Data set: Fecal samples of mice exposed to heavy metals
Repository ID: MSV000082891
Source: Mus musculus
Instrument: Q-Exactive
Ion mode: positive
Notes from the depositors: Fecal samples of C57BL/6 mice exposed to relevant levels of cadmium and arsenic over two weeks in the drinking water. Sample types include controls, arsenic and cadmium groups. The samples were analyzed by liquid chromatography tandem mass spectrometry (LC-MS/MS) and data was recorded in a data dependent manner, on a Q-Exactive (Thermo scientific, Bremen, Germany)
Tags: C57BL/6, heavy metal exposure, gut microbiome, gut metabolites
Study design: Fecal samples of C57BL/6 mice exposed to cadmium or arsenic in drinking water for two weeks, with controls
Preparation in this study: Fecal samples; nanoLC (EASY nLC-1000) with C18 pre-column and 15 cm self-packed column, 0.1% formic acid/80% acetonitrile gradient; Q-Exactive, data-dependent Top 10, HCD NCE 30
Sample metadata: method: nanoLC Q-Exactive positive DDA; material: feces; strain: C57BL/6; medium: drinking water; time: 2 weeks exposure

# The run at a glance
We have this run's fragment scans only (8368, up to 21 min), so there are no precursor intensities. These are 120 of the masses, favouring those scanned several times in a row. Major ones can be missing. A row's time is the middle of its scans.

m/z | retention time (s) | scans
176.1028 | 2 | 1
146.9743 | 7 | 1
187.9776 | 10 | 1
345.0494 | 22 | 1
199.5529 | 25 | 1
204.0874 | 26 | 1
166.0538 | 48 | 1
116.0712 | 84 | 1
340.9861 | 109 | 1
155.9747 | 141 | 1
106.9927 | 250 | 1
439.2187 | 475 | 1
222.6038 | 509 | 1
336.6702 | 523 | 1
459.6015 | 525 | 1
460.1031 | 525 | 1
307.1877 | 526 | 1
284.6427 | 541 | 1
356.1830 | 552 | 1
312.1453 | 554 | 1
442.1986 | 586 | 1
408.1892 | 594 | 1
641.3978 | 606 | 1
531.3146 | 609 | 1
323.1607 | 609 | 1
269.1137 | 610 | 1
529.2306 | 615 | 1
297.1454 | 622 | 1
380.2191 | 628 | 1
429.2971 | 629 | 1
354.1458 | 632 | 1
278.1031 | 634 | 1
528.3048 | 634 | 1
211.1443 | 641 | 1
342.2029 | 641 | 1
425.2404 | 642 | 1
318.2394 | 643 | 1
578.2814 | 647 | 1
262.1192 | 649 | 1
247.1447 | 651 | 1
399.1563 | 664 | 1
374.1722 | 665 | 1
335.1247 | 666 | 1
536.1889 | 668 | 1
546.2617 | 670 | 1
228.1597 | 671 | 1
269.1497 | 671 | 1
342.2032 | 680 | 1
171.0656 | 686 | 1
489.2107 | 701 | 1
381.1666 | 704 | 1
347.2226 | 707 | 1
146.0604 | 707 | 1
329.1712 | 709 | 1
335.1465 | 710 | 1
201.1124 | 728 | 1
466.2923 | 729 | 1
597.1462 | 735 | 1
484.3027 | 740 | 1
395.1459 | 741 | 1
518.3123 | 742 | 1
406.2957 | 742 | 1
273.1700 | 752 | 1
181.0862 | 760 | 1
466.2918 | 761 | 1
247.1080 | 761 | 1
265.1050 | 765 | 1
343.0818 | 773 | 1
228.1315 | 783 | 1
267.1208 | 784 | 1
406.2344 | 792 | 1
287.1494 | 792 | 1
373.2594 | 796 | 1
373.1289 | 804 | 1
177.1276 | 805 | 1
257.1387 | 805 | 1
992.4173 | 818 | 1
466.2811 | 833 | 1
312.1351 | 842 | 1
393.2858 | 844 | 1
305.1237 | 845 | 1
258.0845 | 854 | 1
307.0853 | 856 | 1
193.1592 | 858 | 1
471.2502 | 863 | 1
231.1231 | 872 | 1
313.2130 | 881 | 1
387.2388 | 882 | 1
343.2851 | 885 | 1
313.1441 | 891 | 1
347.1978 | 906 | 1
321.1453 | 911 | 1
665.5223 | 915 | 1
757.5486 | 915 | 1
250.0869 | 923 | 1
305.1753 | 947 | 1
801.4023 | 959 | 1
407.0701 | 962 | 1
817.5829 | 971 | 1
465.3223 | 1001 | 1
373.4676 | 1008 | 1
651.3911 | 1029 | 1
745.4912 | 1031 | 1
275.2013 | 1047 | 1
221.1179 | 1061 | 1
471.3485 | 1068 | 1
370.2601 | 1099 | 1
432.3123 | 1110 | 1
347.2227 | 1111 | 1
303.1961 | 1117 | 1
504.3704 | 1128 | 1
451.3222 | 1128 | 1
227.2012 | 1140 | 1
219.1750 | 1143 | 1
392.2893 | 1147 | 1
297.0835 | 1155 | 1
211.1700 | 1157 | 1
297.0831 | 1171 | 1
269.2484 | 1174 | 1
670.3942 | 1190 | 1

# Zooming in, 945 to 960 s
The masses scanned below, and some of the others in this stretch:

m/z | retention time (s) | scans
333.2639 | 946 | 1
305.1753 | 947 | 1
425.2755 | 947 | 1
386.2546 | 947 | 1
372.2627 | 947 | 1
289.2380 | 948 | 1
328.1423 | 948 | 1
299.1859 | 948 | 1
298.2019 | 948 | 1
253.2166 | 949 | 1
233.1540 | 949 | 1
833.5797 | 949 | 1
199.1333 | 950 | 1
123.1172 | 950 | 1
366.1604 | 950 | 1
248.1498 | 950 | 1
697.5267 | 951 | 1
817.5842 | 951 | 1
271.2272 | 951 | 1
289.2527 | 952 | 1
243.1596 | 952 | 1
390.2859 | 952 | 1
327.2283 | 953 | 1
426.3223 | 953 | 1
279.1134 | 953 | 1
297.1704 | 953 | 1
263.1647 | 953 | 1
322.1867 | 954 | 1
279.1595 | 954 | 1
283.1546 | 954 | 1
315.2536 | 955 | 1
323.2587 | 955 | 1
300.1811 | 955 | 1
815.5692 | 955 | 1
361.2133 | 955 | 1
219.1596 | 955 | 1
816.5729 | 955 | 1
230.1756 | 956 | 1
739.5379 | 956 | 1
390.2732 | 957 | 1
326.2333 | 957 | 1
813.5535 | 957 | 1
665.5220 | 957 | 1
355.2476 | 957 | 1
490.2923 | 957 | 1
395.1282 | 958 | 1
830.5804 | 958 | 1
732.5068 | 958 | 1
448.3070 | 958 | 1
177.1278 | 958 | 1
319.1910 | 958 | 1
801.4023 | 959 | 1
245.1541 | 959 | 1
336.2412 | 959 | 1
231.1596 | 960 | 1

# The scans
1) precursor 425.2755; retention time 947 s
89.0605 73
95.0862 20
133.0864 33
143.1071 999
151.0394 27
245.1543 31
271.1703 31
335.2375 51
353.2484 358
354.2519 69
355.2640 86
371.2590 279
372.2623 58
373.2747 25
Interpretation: Best ion formula, uncertain: C21H37N4O5+. This spectrum alone may not be enough to confirm it. Confidence 0.74.

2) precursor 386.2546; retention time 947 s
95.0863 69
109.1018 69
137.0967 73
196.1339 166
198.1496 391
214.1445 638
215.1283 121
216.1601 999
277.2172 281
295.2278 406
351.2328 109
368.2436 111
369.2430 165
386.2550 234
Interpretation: Likely formula C20H35NO6 ([M+H]+, ion C20H36NO6+). Confidence 0.94.

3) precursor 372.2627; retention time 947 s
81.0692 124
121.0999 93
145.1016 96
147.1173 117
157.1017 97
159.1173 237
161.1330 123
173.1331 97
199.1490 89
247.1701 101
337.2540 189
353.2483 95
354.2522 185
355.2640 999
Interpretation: Losses from the precursor: H2O to 354.2522. Best ion formula, uncertain: C24H35O3+. The selected precursor is its M+1 isotope peak.

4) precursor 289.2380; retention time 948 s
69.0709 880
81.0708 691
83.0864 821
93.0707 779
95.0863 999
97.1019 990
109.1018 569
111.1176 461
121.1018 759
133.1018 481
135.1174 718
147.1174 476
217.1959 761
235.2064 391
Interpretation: Losses from the precursor: 3 H2O to 235.2064. Fragments: 97.1019 C7H13+, 95.0863 C7H11+, 69.0709 C5H9+. Likely formula C16H32O4 ([M+H]+, ion C16H33O4+). Confidence 1.00.
Possible structures for C16H32O4 [M+H]+ (probability): 0.13 10,16-dihydroxyhexadecanoic acid, O=C(O)CCCCCCCCC(O)CCCCCCO | 0.05 9,16-dihydroxy-palmitic acid, O=C(O)CCCCCCCC(O)CCCCCCCO | 0.03 11,16-dihydroxyhexadecanoic acid, O=C(O)CCCCCCCCCC(O)CCCCCO | 0.79 something else

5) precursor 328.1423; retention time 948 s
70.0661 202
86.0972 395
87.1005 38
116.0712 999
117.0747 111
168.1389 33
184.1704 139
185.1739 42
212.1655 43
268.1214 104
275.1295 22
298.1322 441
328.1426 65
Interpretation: Losses from the precursor: CH2O to 298.1322, C2H4O2 to 268.1214. By mass alone: 116.0712 C5H10NO2+, 86.0972 C5H12N+, 70.0661 C4H8N+. Formula: undetermined. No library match.

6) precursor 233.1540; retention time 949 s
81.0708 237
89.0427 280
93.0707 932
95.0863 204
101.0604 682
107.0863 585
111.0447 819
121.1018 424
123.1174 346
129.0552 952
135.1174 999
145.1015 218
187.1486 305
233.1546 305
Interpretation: Ion formula C15H21O2+; adduct and structure open. Confidence 1.00.

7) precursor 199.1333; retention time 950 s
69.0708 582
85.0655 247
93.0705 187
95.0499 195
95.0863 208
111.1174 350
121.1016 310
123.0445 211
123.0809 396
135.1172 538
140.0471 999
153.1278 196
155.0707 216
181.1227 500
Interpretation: Losses from the precursor: H2O to 181.1227, CH2O2 to 153.1278, CH2O2 + H2O to 135.1172. Likely formula C11H18O3 ([M+H]+, ion C11H19O3+). Confidence 0.88.

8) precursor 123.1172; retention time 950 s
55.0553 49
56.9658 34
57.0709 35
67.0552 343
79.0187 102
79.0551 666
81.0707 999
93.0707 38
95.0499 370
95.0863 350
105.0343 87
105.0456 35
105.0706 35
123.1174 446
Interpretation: Losses from the precursor: C2H4 to 95.0863, C3H6 to 81.0707, C4H8 to 67.0552. Ion formula C9H15+; adduct and structure open. A better scan would help confirm this. Confidence 0.98.

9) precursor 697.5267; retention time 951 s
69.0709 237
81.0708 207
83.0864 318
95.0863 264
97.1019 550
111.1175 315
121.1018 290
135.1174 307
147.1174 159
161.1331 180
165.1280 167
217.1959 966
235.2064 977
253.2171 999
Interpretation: By mass alone: 135.1174 C10H15+, 121.1018 C9H13+, 111.1175 C8H15+, 97.1019 C7H13+, 83.0864 C6H11+. Tentative formulas, best first: C40H73O9+, score 0.85. The first would be C40H72O9 as [M+H]+. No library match.

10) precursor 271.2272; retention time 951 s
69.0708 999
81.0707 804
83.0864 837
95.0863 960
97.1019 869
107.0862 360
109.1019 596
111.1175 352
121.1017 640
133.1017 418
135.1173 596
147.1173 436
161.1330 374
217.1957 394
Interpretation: Comes out with scan 4, and the two masses fit one molecule, C16H32O4, as [M+H]+ there and [M+H-H2O]+ here. That would make the ion C16H31O3+.

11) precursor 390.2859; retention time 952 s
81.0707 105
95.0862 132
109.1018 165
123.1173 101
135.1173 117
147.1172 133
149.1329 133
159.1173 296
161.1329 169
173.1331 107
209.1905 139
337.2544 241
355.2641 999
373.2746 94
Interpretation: By mass alone: 161.1329 C12H17+, 159.1173 C12H15+, 149.1329 C11H17+, 147.1172 C11H15+, 109.1018 C8H13+. Formula: undetermined. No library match.

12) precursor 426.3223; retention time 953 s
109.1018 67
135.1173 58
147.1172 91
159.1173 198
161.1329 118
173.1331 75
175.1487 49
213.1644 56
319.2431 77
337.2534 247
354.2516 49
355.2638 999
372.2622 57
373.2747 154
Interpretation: Assigned product ions: 355.2638 C24H35O2+, 337.2534 C24H33O+. Likely Muricholic acid, CC(CCC(=O)O)C1CCC2C3C(O)C(O)C4CC(O)CCC4(C)C3CCC12C (C24H40O5, [M+NH4]+). Confidence 0.72. Likely class: Steroids and steroid derivatives.
Possible structures for C24H40O5 [M+NH4]+ (probability): 0.72 Muricholic acid, CC(CCC(=O)O)C1CCC2C3C(O)C(O)C4CC(O)CCC4(C)C3CCC12C | 0.05 CC(CCC(=O)O)C1CCC2C3C(O)CC4CC(O)CCC4(C)C3C(O)CC12C | 0.23 something else

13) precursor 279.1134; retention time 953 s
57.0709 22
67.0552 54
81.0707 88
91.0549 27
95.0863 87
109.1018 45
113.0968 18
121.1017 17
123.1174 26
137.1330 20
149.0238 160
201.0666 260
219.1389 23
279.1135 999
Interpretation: Losses from the precursor: C6H6 to 201.0666. By mass alone: 109.1018 C8H13+, 95.0863 C7H11+, 91.0549 C7H7+, 81.0707 C6H9+, 67.0552 C5H7+. Formula: undetermined. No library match.

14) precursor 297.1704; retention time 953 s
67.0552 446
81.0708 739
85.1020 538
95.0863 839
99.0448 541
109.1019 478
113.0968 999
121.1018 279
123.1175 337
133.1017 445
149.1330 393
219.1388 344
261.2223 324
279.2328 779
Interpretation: Likely formula C16H24O5 ([M+H]+, ion C16H25O5+). A better scan would help confirm this. Confidence 0.92.

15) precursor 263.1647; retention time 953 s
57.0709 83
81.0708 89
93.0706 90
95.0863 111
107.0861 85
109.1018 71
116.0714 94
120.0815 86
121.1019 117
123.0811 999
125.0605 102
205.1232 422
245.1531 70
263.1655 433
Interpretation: Best ion formula, uncertain: C16H23O3+. A better scan would help confirm this. Confidence 0.77.

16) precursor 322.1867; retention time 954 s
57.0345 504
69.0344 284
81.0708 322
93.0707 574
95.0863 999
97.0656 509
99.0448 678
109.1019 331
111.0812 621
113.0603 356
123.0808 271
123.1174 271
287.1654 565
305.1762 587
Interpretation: Best ion formula, uncertain: C14H28NO7+. Confidence 0.57.

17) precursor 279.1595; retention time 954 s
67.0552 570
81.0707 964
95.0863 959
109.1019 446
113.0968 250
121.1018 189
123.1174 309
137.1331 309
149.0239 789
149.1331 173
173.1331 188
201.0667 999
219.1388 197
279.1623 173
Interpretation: Losses from the precursor: C2H4O2 to 219.1388. [M+H]+ of C16H22O4; a weak lead is Dibutyl phthalate, CCCCOC(=O)c1ccccc1C(=O)OCCCC or something close to it. Confidence 0.60.

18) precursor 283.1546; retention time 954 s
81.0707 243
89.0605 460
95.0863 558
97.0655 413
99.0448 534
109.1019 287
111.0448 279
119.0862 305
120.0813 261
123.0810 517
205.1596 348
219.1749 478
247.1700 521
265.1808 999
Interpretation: By mass alone: 123.0810 C8H11O+, 99.0448 C5H7O2+, 97.0655 C6H9O+, 95.0863 C7H11+, 89.0605 C4H9O2+. Formula: undetermined. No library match.

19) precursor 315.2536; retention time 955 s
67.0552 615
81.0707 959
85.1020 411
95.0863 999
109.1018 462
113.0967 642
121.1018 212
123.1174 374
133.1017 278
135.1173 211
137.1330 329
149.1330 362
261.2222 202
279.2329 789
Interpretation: Losses from the precursor: 2 H2O to 279.2329, 3 H2O to 261.2222. Peaks explained: 279.2329 C18H31O2+, 95.0863 C7H11+, 81.0707 C6H9+. Likely formula C18H34O4 ([M+H]+, ion C18H35O4+). Confidence 0.93. Likely class: Fatty Acyls.

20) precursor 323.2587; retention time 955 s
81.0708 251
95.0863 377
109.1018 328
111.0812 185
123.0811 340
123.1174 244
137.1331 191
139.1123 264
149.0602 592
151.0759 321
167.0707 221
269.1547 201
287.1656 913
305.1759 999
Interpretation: Assigned ions: 149.0602 C9H9O2+, 95.0863 C7H11+. Ion formula C20H35O3+; adduct and structure open. Confidence 0.99.

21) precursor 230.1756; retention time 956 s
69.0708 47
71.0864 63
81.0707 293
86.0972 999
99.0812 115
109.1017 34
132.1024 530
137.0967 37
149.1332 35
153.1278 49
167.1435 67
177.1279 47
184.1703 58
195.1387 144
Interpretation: Peaks explained: 195.1387 C12H19O2+, 167.1435 C11H19O+, 132.1024 C6H14NO2+, 99.0812 C6H11O+, 86.0972 C5H12N+, 81.0707 C6H9+. Ion formula C12H24NO3+; adduct and structure open. Confidence 1.00. Likely class: Carboxylic acids and derivatives.

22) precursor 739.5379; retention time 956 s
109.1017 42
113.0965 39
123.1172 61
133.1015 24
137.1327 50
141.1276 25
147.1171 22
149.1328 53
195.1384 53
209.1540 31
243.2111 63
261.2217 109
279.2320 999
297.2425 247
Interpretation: By mass alone: 149.1328 C11H17+, 137.1327 C10H17+, 123.1172 C9H15+. Formula: undetermined. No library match.

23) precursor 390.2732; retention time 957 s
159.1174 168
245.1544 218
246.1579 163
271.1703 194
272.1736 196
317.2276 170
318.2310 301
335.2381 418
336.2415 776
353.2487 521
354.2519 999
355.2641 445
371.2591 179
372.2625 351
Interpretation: Losses from the precursor: H2O to 372.2625, 2 H2O to 354.2519, 3 H2O to 336.2415. Ion formula C24H37O4+; adduct and structure open. The selected precursor is its M+1 isotope peak.

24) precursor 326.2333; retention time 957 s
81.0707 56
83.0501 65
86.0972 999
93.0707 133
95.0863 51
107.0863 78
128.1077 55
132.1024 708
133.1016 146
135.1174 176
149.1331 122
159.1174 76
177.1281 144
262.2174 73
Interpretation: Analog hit: JA-L-Ile | CCC=CCC1C(=O)CCC1CC(=O)NC(C(=O)O)C(C)CC | [M+H]+ | delta +2.0157 | +H2. Ion C18H32NO4+, neutral C18H31NO4. The formula is firmer than the structure.

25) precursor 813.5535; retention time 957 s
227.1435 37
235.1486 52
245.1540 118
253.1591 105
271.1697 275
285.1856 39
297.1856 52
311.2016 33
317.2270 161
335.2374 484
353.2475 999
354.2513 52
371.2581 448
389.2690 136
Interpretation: Peaks explained: 389.2690 C24H37O4+, 335.2374 C24H31O+, 317.2270 C24H29+, 271.1697 C18H23O2+. Ion formula C48H77O10+; adduct and structure open.

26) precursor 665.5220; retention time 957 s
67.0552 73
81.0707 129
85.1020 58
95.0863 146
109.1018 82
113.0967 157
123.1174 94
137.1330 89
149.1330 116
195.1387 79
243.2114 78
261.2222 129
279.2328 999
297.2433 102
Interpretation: Peaks explained: 279.2328 C18H31O2+, 261.2222 C18H29O+, 149.1330 C11H17+, 113.0967 C7H13O+, 95.0863 C7H11+, 81.0707 C6H9+. Best ion formula, uncertain: C36H73O10+. Confidence 0.77.

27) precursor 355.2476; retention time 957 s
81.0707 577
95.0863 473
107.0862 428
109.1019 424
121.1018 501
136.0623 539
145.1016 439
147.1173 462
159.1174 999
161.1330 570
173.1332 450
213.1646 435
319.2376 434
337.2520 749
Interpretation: Likely formula C20H34O5 ([M+H]+, ion C20H35O5+). Confidence 0.81. Likely class: Prenol lipids. A better scan would help confirm this.

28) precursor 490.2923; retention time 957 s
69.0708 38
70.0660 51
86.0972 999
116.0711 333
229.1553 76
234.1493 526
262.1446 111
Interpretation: Best ion formula, uncertain: C26H40N3O6+. Confidence 0.86. Likely class: Carboxylic acids and derivatives.

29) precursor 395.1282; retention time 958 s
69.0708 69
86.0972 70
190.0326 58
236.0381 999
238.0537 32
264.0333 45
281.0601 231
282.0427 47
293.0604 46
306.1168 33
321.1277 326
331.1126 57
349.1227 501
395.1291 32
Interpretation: Losses from the precursor: CH2O2 to 349.1227, C2H2O3 to 321.1277. Assigned ions: 349.1227 C17H21N2O4S+, 321.1277 C16H21N2O3S+, 281.0601 C12H13N2O4S+, 236.0381 C11H10NO3S+, 86.0972 C5H12N+, 69.0708 C5H9+. Likely formula C18H22N2O6S ([M+H]+, ion C18H23N2O6S+). Confidence 0.81. Likely class: Carboxylic acids and derivatives.

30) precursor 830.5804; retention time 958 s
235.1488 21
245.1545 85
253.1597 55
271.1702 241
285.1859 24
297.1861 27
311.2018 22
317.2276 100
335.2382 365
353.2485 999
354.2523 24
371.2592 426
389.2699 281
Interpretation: [2M+NH4]+ of C24H38O5; a weak lead is CC(CCC(=O)O)C1CCC2C3C(=O)C(O)C4CC(O)CCC4(C)C3CCC12C or something close to it. Confidence 0.68. Likely class: Steroids and steroid derivatives. This ion alone may not settle the call.

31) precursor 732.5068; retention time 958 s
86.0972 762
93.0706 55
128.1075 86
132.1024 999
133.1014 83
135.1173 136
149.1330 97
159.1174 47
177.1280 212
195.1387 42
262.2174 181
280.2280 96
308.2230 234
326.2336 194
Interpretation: By mass alone: 149.1330 C11H17+, 135.1173 C10H15+, 133.1014 C10H13+, 93.0706 C7H9+, 86.0972 C5H12N+. Tentative formulas, best first: C42H70NO9+, score 0.75. The first would be C42H69NO9 as [M+H]+. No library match.

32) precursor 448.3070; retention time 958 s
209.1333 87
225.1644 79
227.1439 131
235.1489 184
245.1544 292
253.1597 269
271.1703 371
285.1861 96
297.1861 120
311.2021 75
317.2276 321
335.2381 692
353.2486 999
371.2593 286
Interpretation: Fragment formulas: 353.2486 C24H33O2+, 335.2381 C24H31O+. Best ion formula, uncertain: C26H42NO5+. Confidence 0.79. Likely class: Steroids and steroid derivatives.

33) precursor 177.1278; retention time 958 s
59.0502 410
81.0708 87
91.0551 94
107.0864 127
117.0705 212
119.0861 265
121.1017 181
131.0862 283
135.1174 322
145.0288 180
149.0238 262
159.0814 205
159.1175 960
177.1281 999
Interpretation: Ion formula C12H17O+; adduct and structure open. Confidence 1.00.

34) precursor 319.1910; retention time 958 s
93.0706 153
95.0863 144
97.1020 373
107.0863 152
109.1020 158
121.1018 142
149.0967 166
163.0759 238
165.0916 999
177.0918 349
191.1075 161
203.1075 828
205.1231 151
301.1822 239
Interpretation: Fragments: 203.1075 C13H15O2+, 177.0918 C11H13O2+, 165.0916 C10H13O2+, 97.1020 C7H13+. Ion formula C19H27O4+; adduct and structure open. Confidence 0.99.

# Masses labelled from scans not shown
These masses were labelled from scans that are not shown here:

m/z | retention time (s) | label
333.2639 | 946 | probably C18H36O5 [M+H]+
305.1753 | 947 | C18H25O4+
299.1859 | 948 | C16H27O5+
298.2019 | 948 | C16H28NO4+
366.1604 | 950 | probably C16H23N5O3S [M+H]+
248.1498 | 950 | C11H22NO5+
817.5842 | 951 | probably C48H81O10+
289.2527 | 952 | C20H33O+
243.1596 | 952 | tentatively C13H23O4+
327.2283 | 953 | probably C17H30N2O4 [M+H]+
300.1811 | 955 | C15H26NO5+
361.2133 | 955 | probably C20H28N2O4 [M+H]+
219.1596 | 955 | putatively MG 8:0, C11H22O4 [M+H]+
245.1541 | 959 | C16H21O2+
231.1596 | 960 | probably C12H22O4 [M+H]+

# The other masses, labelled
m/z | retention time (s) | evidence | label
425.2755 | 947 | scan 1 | tentatively C21H37N4O5+
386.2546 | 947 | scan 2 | probably C20H35NO6 [M+H]+
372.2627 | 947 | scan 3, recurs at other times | perhaps an isotope peak of C24H35O3+ (perhaps background, or a peak's tail)
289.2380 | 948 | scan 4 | probably C16H32O4 [M+H]+
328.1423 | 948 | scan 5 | no label
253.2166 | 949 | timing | probably [M+H-2H2O]+ of the molecule that gives 289.2380 (C16H32O4)
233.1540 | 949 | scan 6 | C15H21O2+
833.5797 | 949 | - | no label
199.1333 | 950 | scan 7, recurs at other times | probably C11H18O3 [M+H]+ (perhaps background, or a peak's tail)
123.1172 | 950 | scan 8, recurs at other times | probably C9H15+ (perhaps background, or a peak's tail)
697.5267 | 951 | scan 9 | no label
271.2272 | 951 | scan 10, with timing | probably [M+H-H2O]+ of the molecule that gives 289.2380 (C16H32O4)
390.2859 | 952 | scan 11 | no label
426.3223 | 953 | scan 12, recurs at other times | likely Muricholic acid, C24H40O5 [M+NH4]+ (perhaps background, or a peak's tail)
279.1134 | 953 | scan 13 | no label
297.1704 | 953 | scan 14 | probably C16H24O5 [M+H]+
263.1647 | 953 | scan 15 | tentatively C16H23O3+
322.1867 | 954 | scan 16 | tentatively C14H28NO7+
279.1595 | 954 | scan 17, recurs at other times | tentatively Dibutyl phthalate or an isomer, C16H22O4 [M+H]+, usually a lab contaminant (perhaps background, or a peak's tail)
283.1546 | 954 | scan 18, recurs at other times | no label (perhaps background, or a peak's tail)
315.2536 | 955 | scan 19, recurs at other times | probably C18H34O4 [M+H]+ (perhaps background, or a peak's tail)
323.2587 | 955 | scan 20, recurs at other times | C20H35O3+ (perhaps background, or a peak's tail)
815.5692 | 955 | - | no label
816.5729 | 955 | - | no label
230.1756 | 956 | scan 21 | C12H24NO3+
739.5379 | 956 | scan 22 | no label
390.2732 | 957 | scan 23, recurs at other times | perhaps an isotope peak of C24H37O4+ (perhaps background, or a peak's tail)
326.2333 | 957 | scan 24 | probably C18H31NO4 [M+H]+
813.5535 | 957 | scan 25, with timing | probably [2M+H]+ of the molecule that gives 830.5804 (C24H38O5)
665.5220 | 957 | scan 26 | tentatively C36H73O10+
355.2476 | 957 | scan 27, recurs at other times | probably C20H34O5 [M+H]+ (perhaps background, or a peak's tail)
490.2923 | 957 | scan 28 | tentatively C26H40N3O6+
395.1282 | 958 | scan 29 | probably C18H22N2O6S [M+H]+
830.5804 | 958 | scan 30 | tentatively CC(CCC(=O)O)C1CCC2C3C(=O)C(O)C4CC(O)CCC4(C)C3CCC12C or an isomer, C24H38O5 [2M+NH4]+
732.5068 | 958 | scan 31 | no label
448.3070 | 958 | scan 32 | tentatively C26H42NO5+
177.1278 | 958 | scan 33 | C12H17O+
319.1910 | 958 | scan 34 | C19H27O4+
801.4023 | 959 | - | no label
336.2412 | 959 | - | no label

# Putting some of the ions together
- At 948 s, 3 masses probably come from one molecule, C16H32O4: 289.2380 [M+H]+, 271.2272 [M+H-H2O]+ and 253.2166 [M+H-2H2O]+.
- At 958 s, 2 masses probably come from one molecule, tentatively CC(CCC(=O)O)C1CCC2C3C(=O)C(O)C4CC(O)CCC4(C)C3CCC12C or an isomer (C24H38O5): 830.5804 [2M+NH4]+ and 813.5535 [2M+H]+.